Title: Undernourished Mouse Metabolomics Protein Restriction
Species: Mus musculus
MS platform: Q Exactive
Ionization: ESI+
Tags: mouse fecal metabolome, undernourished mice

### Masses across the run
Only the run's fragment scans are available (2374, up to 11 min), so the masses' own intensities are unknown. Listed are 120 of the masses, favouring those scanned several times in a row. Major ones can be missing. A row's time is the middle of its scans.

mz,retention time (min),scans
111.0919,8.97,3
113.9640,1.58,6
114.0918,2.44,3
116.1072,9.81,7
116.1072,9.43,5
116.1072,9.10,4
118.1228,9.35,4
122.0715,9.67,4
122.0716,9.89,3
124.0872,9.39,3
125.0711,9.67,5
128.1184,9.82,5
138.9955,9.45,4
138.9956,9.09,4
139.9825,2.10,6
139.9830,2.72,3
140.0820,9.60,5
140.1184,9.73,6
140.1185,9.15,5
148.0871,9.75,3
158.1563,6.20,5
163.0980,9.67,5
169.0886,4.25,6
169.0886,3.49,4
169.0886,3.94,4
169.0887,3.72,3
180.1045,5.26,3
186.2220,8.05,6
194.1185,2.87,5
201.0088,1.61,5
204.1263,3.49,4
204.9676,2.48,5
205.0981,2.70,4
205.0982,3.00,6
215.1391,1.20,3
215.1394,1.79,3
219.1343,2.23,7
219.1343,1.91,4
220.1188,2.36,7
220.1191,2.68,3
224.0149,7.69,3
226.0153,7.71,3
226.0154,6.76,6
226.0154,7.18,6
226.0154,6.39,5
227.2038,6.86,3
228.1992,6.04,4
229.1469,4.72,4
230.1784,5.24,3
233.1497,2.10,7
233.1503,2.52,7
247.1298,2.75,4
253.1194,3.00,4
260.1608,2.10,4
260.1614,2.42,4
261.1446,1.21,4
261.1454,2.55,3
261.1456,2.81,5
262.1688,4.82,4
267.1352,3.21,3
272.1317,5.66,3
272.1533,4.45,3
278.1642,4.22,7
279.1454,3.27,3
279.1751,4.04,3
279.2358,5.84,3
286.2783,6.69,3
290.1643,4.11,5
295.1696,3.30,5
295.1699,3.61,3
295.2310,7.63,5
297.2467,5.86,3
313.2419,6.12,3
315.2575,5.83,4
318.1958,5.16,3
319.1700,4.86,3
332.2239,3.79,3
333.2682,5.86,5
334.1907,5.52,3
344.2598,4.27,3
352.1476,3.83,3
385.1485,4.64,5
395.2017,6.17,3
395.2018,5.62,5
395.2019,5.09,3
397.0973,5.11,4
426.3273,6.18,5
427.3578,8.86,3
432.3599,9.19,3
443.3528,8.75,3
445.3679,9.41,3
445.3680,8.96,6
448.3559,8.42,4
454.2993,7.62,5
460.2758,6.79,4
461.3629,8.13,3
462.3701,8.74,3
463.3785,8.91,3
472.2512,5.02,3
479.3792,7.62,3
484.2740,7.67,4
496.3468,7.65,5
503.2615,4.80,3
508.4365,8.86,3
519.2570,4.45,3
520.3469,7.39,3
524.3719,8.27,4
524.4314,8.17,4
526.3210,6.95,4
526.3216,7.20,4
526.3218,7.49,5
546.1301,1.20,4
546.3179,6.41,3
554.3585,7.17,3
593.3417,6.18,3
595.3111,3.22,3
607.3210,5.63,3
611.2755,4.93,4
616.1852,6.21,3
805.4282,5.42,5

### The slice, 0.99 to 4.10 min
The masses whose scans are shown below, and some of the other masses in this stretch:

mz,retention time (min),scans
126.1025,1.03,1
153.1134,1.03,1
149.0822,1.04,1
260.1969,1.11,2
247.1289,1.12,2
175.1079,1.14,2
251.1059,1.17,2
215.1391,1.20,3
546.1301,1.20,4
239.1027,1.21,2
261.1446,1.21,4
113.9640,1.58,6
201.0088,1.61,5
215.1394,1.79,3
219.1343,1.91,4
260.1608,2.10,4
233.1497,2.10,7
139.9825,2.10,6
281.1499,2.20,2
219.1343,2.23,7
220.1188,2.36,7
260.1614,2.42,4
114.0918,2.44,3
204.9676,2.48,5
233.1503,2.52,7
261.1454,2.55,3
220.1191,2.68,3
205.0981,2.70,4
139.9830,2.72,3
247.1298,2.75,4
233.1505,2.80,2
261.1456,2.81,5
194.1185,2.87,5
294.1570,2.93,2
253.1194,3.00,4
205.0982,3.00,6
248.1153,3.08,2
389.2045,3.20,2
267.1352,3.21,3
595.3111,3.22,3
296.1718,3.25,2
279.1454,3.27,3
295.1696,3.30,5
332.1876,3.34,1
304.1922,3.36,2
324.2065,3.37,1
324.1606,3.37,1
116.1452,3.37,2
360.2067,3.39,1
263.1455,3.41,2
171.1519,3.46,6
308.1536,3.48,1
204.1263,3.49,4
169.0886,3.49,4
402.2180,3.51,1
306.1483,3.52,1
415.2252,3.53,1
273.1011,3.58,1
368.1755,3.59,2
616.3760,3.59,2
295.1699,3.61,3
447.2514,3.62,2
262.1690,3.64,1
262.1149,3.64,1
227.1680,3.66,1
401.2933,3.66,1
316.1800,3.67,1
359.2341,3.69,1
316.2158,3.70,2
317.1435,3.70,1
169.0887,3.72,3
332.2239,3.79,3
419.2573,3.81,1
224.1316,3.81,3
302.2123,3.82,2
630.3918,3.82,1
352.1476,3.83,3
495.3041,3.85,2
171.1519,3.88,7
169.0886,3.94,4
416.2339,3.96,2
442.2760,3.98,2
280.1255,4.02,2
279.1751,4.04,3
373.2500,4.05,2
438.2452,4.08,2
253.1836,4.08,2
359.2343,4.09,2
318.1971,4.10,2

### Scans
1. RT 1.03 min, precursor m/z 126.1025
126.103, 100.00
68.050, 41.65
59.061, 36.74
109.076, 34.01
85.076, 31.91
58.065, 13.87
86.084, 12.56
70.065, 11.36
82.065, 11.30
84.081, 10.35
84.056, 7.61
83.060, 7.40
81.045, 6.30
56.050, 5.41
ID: Ion formula C6H12N3+; adduct and structure open. (p = 1.00).
Peaks:
  56.050 C3H6N+ (loss of C3H6N2)
  58.065 C3H8N+ (loss of C3H4N2)
  59.061 C2H7N2+ (loss of C4H5N)
  68.050 C4H6N+ (loss of C2H6N2)
  70.065 C4H8N+ (loss of C2H4N2)
  81.045 C4H5N2+ (loss of C2H7N)
  82.065 C5H8N+ (loss of CH4N2)
  83.060 C4H7N2+ (loss of C2H5N)
  84.056 C3H6N3+ (loss of C3H6)
  84.081 C5H10N+ (loss of CH2N2)
  85.076 C4H9N2+ (loss of C2H3N)
  109.076 C6H9N2+ (loss of NH3)
  126.103 precursor

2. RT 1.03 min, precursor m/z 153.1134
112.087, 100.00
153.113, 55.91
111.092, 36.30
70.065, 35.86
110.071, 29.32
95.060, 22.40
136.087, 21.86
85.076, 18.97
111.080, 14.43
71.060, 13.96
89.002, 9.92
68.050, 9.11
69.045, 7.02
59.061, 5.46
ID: Ion formula C7H13N4+; adduct and structure open. (p = 1.00).
Peaks:
  59.061 C2H7N2+ (loss of C5H6N2)
  68.050 C4H6N+ (loss of C3H7N3)
  69.045 C3H5N2+ (loss of C4H8N2)
  70.065 C4H8N+ (loss of C3H5N3)
  71.060 C3H7N2+ (loss of C4H6N2)
  85.076 C4H9N2+ (loss of C3H4N2)
  95.060 C5H7N2+ (loss of C2H6N2)
  110.071 C5H8N3+ (loss of C2H5N)
  111.092 C6H11N2+ (loss of CH2N2)
  112.087 C5H10N3+ (loss of C2H3N)
  136.087 C7H10N3+ (loss of NH3)
  153.113 precursor

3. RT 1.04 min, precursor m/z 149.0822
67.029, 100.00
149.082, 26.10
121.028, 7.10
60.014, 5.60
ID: Ion C7H9N4+, likely [M+H]+ of C7H8N4; structure open. (p = 0.92).
Ranked candidates for C7H8N4 [M+H]+:
  4-amino-2-ethylpyrimidine-5-carbonitrile, CCc1ncc(C#N)c(N)n1: 7%
  3,4-dimethylpyrazolo[5,1-c][1,2,4]triazine, Cc1nnc2ccnn2c1C: 4%
  6-(ethylamino)pyrazine-2-carbonitrile, CCNc1cncc(C#N)n1: 4%
  not listed: 85%
Peaks:
  67.029 C3H3N2+ (loss of C4H6N2)
  149.082 precursor

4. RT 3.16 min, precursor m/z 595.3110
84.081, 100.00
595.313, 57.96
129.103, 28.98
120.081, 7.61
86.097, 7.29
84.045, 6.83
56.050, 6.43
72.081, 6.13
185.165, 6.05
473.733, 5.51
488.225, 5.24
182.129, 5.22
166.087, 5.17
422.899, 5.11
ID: Ion C27H43N6O9+, likely [M+H]+ of C27H42N6O9; structure open. (p = 0.95). Class: Carboxylic acids and derivatives.
Ranked candidates for C27H42N6O9 [M+H]+:
  CC(NC(=O)C(N)CCCCN)C(=O)NC(CCC(=O)O)C(=O)NC(C(=O)NC(Cc1ccccc1)C(=O)O)C(C)O (in silico): 20%
  not listed: 80%
Peaks:
  56.050 C3H6N+
  72.081 C4H10N+
  84.045 C4H6NO+
  84.081 C5H10N+
  86.097 C5H12N+
  120.081 C8H10N+
  129.103 C6H13N2O+
  166.087 C9H12NO2+
  182.129 C9H16N3O+
  185.165 C10H21N2O+
  595.313 precursor

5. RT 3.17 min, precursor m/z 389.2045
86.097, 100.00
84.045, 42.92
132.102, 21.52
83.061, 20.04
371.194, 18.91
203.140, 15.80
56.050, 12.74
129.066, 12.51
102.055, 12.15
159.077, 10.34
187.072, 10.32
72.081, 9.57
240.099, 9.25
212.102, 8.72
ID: Ion C16H29N4O7+, likely [M+H]+ of C16H28N4O7; structure open. (p = 0.95). Class: Carboxylic acids and derivatives.
Ranked candidates for C16H28N4O7 [M+H]+:
  Gln-Glu-Leu, CC(C)CC(NC(=O)C(CCC(=O)O)NC(=O)C(N)CCC(N)=O)C(=O)O: 34%
  Gln-Glu-Ile, CCC(C)C(NC(=O)C(CCC(=O)O)NC(=O)C(N)CCC(N)=O)C(=O)O: 9%
  Glu-Gln-Leu, CC(C)CC(NC(=O)C(CCC(N)=O)NC(=O)C(N)CCC(=O)O)C(=O)O: 8%
  not listed: 49%
Peaks:
  56.050 C3H6N+
  72.081 C4H10N+
  83.061 C4H7N2+
  84.045 C4H6NO+
  86.097 C5H12N+
  102.055 C4H8NO2+
  129.066 C5H9N2O2+
  132.102 C6H14NO2+
  159.077 C6H11N2O3+
  187.072 C7H11N2O4+
  203.140 C9H19N2O3+
  212.102 C9H14N3O3+
  240.099 C10H14N3O4+
  371.194 C16H27N4O6+ (loss of H2O)

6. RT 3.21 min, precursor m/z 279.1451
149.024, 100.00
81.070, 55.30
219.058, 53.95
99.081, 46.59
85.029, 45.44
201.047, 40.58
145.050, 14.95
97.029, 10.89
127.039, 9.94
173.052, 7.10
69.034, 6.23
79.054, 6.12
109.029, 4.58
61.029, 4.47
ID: Ion C12H23O7+, likely [M+H]+ of C12H22O7; structure open. (p = 0.99). Class: Organooxygen compounds.
Ranked candidates for C12H22O7 [M+H]+:
  OCC1OC(OC2CCC(O)CC2)C(O)C(O)C1O: 14%
  OCC1OC(OC2CCCCC2O)C(O)C(O)C1O (in silico): 9%
  not listed: 77%
Peaks:
  61.029 C2H5O2+
  69.034 C4H5O+
  79.054 C6H7+
  81.070 C6H9+
  85.029 C4H5O2+
  97.029 C5H5O2+
  99.081 C6H11O+
  109.029 C6H5O2+
  127.039 C6H7O3+
  145.050 C6H9O4+
  149.024 C8H5O3+

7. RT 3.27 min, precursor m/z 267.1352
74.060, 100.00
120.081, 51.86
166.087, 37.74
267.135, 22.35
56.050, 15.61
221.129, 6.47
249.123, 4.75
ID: H-Thr-Phe-OH, C13H18N2O4, [M+H]+, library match (level 2). SMILES O=C(NC(Cc1ccccc1)C(=O)O)C(N)C(C)O. Belongs to Carboxylic acids and derivatives.
Peaks:
  56.050 C3H6N+
  74.060 C3H8NO+
  120.081 C8H10N+ phenylalanine immonium
  166.087 C9H12NO2+ from *NC(Cc1ccccc1)C(=O)O
  221.129 C12H17N2O2+ (loss of CH2O2)
  249.123 C13H17N2O3+ (loss of H2O)
  267.135 precursor

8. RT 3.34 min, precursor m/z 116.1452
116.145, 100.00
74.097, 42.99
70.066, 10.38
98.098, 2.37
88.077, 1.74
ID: Mass differences fit C3H6 to 74.097. Small ions: 74.097 C4H12N+.

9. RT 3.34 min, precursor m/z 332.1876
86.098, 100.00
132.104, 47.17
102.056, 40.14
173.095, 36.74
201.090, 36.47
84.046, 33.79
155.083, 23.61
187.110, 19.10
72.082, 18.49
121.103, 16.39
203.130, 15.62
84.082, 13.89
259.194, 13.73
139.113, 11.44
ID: Small ions: 139.113 C9H15O+, 86.098 C5H12N+, 72.082 C4H10N+.

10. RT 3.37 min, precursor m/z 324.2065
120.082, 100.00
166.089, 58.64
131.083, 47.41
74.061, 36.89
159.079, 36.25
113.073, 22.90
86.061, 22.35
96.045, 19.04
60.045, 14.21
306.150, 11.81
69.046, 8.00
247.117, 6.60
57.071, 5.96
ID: Small ions: 96.045 C5H6NO+, 86.061 C4H8NO+, 74.061 C3H8NO+, 69.046 C3H5N2+, 60.045 C2H6NO+, 57.071 C4H9+.

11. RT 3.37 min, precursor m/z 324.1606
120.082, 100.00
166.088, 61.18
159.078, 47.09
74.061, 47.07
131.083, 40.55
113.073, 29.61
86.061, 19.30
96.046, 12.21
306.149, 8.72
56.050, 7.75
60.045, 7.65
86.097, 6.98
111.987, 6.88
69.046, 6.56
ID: Small ions: 86.097 C5H12N+, 86.061 C4H8NO+, 74.061 C3H8NO+, 60.045 C2H6NO+, 56.050 C3H6N+.

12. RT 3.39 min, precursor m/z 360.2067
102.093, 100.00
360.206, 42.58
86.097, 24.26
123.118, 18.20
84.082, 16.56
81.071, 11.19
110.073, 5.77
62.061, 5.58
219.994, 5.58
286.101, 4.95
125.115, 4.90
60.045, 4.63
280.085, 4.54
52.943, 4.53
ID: Small ions: 86.097 C5H12N+, 84.082 C5H10N+, 81.071 C6H9+, 62.061 C2H8NO+.

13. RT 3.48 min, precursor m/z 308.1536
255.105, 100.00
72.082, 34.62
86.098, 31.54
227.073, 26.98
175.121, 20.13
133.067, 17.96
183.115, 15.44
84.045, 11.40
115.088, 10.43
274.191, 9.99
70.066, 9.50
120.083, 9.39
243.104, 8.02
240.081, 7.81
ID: Small ions: 86.098 C5H12N+, 84.045 C4H6NO+, 72.082 C4H10N+, 70.066 C4H8N+. Formula candidates: C13H26NO5S+ 0.14.

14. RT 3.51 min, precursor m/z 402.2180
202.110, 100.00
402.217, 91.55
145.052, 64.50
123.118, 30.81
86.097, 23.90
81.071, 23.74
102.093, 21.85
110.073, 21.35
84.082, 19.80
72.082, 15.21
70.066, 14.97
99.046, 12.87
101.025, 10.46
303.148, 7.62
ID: Small ions: 86.097 C5H12N+, 84.082 C5H10N+, 81.071 C6H9+, 72.082 C4H10N+, 70.066 C4H8N+.

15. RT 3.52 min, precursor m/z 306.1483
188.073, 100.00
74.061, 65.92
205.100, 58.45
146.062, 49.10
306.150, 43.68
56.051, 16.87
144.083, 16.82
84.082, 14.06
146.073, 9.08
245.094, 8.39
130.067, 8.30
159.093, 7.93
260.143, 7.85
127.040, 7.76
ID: Ion C12H24N3O4S+, likely [M+H]+ of C12H23N3O4S; structure open. A better scan would help confirm this. (p = 0.70).
Ranked candidates for C12H23N3O4S [M+H]+:
  Val-Gly-Met, CSCCC(NC(=O)CNC(=O)C(N)C(C)C)C(=O)O: 15%
  Gly-Val-Met, CSCCC(NC(=O)C(NC(=O)CN)C(C)C)C(=O)O: 6%
  not listed: 79%
Peaks:
  56.051 C3H6N+
  74.061 C3H8NO+
  84.082 C5H10N+
  127.040 C6H7O3+
  188.073 C8H14NO2S+
  205.100 C8H17N2O2S+
  245.094 C10H17N2O3S+ (loss of C2H7NO)
  260.143 C11H22N3O2S+ (loss of CH2O2)
  306.150 precursor

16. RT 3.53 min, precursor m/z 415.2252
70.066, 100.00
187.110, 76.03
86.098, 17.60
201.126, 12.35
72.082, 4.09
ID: Small ions: 70.066 C4H8N+.

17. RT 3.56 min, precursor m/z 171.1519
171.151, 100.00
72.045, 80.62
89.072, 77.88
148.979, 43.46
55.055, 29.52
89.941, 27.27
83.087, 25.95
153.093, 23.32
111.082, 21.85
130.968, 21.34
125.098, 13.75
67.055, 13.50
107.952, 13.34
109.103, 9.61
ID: Small ions: 89.072 C3H9N2O+, 83.087 C6H11+, 72.045 C3H6NO+, 67.055 C5H7+, 55.055 C4H7+.

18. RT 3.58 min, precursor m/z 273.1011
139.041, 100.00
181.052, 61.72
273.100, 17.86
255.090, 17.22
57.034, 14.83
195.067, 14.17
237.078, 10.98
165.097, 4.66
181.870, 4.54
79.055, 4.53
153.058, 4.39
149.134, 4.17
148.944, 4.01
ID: Mass differences fit H2O to 255.090. Formula candidates: C11H18N2O4P+ 0.73. Top candidate: [M+H]+ of C11H17N2O4P. Assuming C11H18N2O4P+: fragments: 255.090 C11H16N2O3P+, 79.055 C6H7+, 57.034 C3H5O+.

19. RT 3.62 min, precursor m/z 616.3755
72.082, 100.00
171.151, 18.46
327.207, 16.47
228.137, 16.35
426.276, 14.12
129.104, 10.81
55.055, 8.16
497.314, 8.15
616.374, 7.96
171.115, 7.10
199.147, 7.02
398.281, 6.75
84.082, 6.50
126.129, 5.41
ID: Small ions: 84.082 C5H10N+, 72.082 C4H10N+, 55.055 C4H7+.

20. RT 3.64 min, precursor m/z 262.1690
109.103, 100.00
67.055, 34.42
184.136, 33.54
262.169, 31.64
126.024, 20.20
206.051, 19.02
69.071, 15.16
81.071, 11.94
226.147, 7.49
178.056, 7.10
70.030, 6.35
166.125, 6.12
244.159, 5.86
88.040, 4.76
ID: Small ions: 81.071 C6H9+, 70.030 C3H4NO+, 69.071 C5H9+, 67.055 C5H7+.

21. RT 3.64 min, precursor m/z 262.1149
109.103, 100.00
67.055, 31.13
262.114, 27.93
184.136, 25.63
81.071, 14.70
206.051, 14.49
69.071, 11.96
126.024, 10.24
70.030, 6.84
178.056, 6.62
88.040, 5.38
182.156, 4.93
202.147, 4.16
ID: Mass differences fit C4H8 to 206.051.

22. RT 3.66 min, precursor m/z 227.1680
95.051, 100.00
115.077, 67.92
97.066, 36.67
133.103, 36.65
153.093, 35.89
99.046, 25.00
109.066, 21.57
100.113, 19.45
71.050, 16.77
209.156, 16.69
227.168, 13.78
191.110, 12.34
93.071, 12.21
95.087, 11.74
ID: Mass differences fit H2O to 209.156.

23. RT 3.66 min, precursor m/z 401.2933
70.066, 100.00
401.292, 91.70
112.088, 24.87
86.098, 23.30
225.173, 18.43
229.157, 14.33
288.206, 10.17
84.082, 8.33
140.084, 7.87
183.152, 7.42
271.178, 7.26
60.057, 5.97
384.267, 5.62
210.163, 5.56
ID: Small ions: 86.098 C5H12N+, 70.066 C4H8N+. Formula candidates: C23H37N4O2+ 0.29.

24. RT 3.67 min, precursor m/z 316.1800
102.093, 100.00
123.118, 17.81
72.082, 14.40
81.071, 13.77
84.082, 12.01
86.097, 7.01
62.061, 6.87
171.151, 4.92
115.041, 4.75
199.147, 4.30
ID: Small ions: 86.097 C5H12N+, 81.071 C6H9+, 72.082 C4H10N+, 62.061 C2H8NO+.

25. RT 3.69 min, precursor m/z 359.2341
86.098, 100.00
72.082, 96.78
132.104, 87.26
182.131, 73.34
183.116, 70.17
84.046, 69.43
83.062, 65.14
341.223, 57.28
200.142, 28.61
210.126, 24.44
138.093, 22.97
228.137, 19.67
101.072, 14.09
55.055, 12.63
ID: Mass differences fit H2O to 341.223. Small ions: 86.098 C5H12N+, 84.046 C4H6NO+, 83.062 C4H7N2+, 72.082 C4H10N+, 55.055 C4H7+.

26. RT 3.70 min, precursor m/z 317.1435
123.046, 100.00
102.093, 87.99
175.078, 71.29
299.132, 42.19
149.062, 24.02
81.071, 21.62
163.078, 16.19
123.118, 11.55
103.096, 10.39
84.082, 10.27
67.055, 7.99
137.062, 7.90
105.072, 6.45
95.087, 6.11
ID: Mass differences fit H2O to 299.132. Small ions: 95.087 C7H11+, 84.082 C5H10N+, 67.055 C5H7+.

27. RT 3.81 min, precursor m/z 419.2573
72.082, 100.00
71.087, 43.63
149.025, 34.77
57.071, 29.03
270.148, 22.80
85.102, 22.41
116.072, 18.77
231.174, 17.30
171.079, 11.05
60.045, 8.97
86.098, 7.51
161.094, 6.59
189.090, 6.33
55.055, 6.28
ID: Small ions: 86.098 C5H12N+, 85.102 C6H13+, 72.082 C4H10N+, 71.087 C5H11+, 60.045 C2H6NO+, 57.071 C4H9+, 55.055 C4H7+.

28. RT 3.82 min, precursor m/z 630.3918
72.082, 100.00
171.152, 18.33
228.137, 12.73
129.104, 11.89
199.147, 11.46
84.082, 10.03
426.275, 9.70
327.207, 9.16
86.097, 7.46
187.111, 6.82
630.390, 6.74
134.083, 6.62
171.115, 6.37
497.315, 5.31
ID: Small ions: 86.097 C5H12N+, 84.082 C5H10N+, 72.082 C4H10N+. Formula candidates: C38H52N3O5+ 0.11.

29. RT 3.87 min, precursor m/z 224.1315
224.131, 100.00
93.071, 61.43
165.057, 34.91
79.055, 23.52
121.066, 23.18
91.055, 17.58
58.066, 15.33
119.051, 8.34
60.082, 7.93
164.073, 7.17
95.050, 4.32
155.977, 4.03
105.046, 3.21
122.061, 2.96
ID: Mass differences fit C3H9N to 165.057. Small ions: 60.082 C3H10N+, 58.066 C3H8N+.

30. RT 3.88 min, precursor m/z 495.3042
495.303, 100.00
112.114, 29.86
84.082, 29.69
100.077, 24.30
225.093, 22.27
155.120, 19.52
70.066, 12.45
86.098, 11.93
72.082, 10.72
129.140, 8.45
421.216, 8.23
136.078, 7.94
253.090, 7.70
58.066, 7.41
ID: Small ions: 86.098 C5H12N+, 84.082 C5H10N+, 72.082 C4H10N+, 70.066 C4H8N+, 58.066 C3H8N+.

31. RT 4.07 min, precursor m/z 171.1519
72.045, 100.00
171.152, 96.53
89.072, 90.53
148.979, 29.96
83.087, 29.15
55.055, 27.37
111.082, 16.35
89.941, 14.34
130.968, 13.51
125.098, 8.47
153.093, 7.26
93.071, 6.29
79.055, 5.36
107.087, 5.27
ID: Small ions: 83.087 C6H11+, 72.045 C3H6NO+, 55.055 C4H7+.

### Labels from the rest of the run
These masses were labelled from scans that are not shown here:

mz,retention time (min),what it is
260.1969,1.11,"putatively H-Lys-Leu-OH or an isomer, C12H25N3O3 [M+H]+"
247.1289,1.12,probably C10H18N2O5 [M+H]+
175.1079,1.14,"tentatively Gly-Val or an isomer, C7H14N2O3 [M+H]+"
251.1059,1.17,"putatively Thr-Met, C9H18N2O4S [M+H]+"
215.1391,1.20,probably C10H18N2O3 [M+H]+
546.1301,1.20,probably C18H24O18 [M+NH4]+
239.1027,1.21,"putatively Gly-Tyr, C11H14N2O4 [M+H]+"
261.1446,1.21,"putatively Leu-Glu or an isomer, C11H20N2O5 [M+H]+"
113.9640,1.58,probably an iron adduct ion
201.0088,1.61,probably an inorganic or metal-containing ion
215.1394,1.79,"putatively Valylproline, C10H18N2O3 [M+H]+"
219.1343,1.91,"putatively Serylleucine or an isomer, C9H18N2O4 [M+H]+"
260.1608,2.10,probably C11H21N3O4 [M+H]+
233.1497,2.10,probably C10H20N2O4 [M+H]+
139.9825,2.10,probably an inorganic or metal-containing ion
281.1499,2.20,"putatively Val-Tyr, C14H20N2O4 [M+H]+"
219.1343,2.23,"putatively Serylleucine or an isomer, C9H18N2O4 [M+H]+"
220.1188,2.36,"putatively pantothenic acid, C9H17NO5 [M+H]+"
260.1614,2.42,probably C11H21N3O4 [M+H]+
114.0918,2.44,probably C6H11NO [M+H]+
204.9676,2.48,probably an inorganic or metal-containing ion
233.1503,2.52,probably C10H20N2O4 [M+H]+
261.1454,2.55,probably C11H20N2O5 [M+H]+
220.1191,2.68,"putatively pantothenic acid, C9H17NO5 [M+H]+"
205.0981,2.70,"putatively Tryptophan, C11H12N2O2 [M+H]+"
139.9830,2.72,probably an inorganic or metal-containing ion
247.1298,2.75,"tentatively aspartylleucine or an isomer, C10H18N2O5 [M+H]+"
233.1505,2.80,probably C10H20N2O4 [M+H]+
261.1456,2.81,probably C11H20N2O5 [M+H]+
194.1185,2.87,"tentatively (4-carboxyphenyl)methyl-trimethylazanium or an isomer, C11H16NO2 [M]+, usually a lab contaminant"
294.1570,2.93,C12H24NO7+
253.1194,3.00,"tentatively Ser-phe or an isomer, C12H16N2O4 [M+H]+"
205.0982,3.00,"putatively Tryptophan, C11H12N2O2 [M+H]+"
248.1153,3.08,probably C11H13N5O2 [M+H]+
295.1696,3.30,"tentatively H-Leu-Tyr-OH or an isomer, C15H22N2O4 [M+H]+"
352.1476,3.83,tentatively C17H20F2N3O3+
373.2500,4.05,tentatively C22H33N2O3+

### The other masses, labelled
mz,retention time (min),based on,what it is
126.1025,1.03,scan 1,C6H12N3+
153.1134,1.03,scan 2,C7H13N4+
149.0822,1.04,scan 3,probably C7H8N4 [M+H]+
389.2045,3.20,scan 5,probably C16H28N4O7 [M+H]+
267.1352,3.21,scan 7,"putatively H-Thr-Phe-OH, C13H18N2O4 [M+H]+"
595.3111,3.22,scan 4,probably C27H42N6O9 [M+H]+
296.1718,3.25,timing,probably [M+NH4]+ of the molecule that gives 279.1454 (C12H22O7)
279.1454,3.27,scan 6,probably C12H22O7 [M+H]+
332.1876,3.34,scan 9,unknown
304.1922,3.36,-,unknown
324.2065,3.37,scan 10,unknown
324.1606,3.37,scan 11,unknown
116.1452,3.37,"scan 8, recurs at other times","unknown (perhaps background, or a peak's tail)"
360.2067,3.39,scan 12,unknown
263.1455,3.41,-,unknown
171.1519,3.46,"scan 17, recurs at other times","unknown (perhaps background, or a peak's tail)"
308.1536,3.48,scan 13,unknown
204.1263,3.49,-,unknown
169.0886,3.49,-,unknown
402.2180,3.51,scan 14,unknown
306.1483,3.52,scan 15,probably C12H23N3O4S [M+H]+
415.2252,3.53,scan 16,unknown
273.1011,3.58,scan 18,unknown
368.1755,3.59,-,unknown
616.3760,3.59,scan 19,unknown
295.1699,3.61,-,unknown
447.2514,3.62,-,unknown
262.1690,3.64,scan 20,unknown
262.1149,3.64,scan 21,unknown
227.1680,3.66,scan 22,unknown
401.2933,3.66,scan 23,unknown
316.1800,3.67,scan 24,unknown
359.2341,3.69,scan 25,unknown
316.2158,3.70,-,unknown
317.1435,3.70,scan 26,unknown
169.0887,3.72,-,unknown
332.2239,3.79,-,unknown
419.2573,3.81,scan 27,unknown
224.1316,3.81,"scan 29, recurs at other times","unknown (perhaps background, or a peak's tail)"
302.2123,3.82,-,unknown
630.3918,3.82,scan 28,unknown
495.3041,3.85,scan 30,unknown
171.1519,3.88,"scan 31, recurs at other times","unknown (perhaps background, or a peak's tail)"
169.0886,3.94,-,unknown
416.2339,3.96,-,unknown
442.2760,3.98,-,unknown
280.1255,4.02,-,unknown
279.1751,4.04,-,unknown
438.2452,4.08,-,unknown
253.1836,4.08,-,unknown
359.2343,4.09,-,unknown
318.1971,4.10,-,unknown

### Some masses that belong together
- At 3.27 min, 2 masses probably come from one molecule, C12H22O7: 279.1454 [M+H]+ and 296.1718 [M+NH4]+.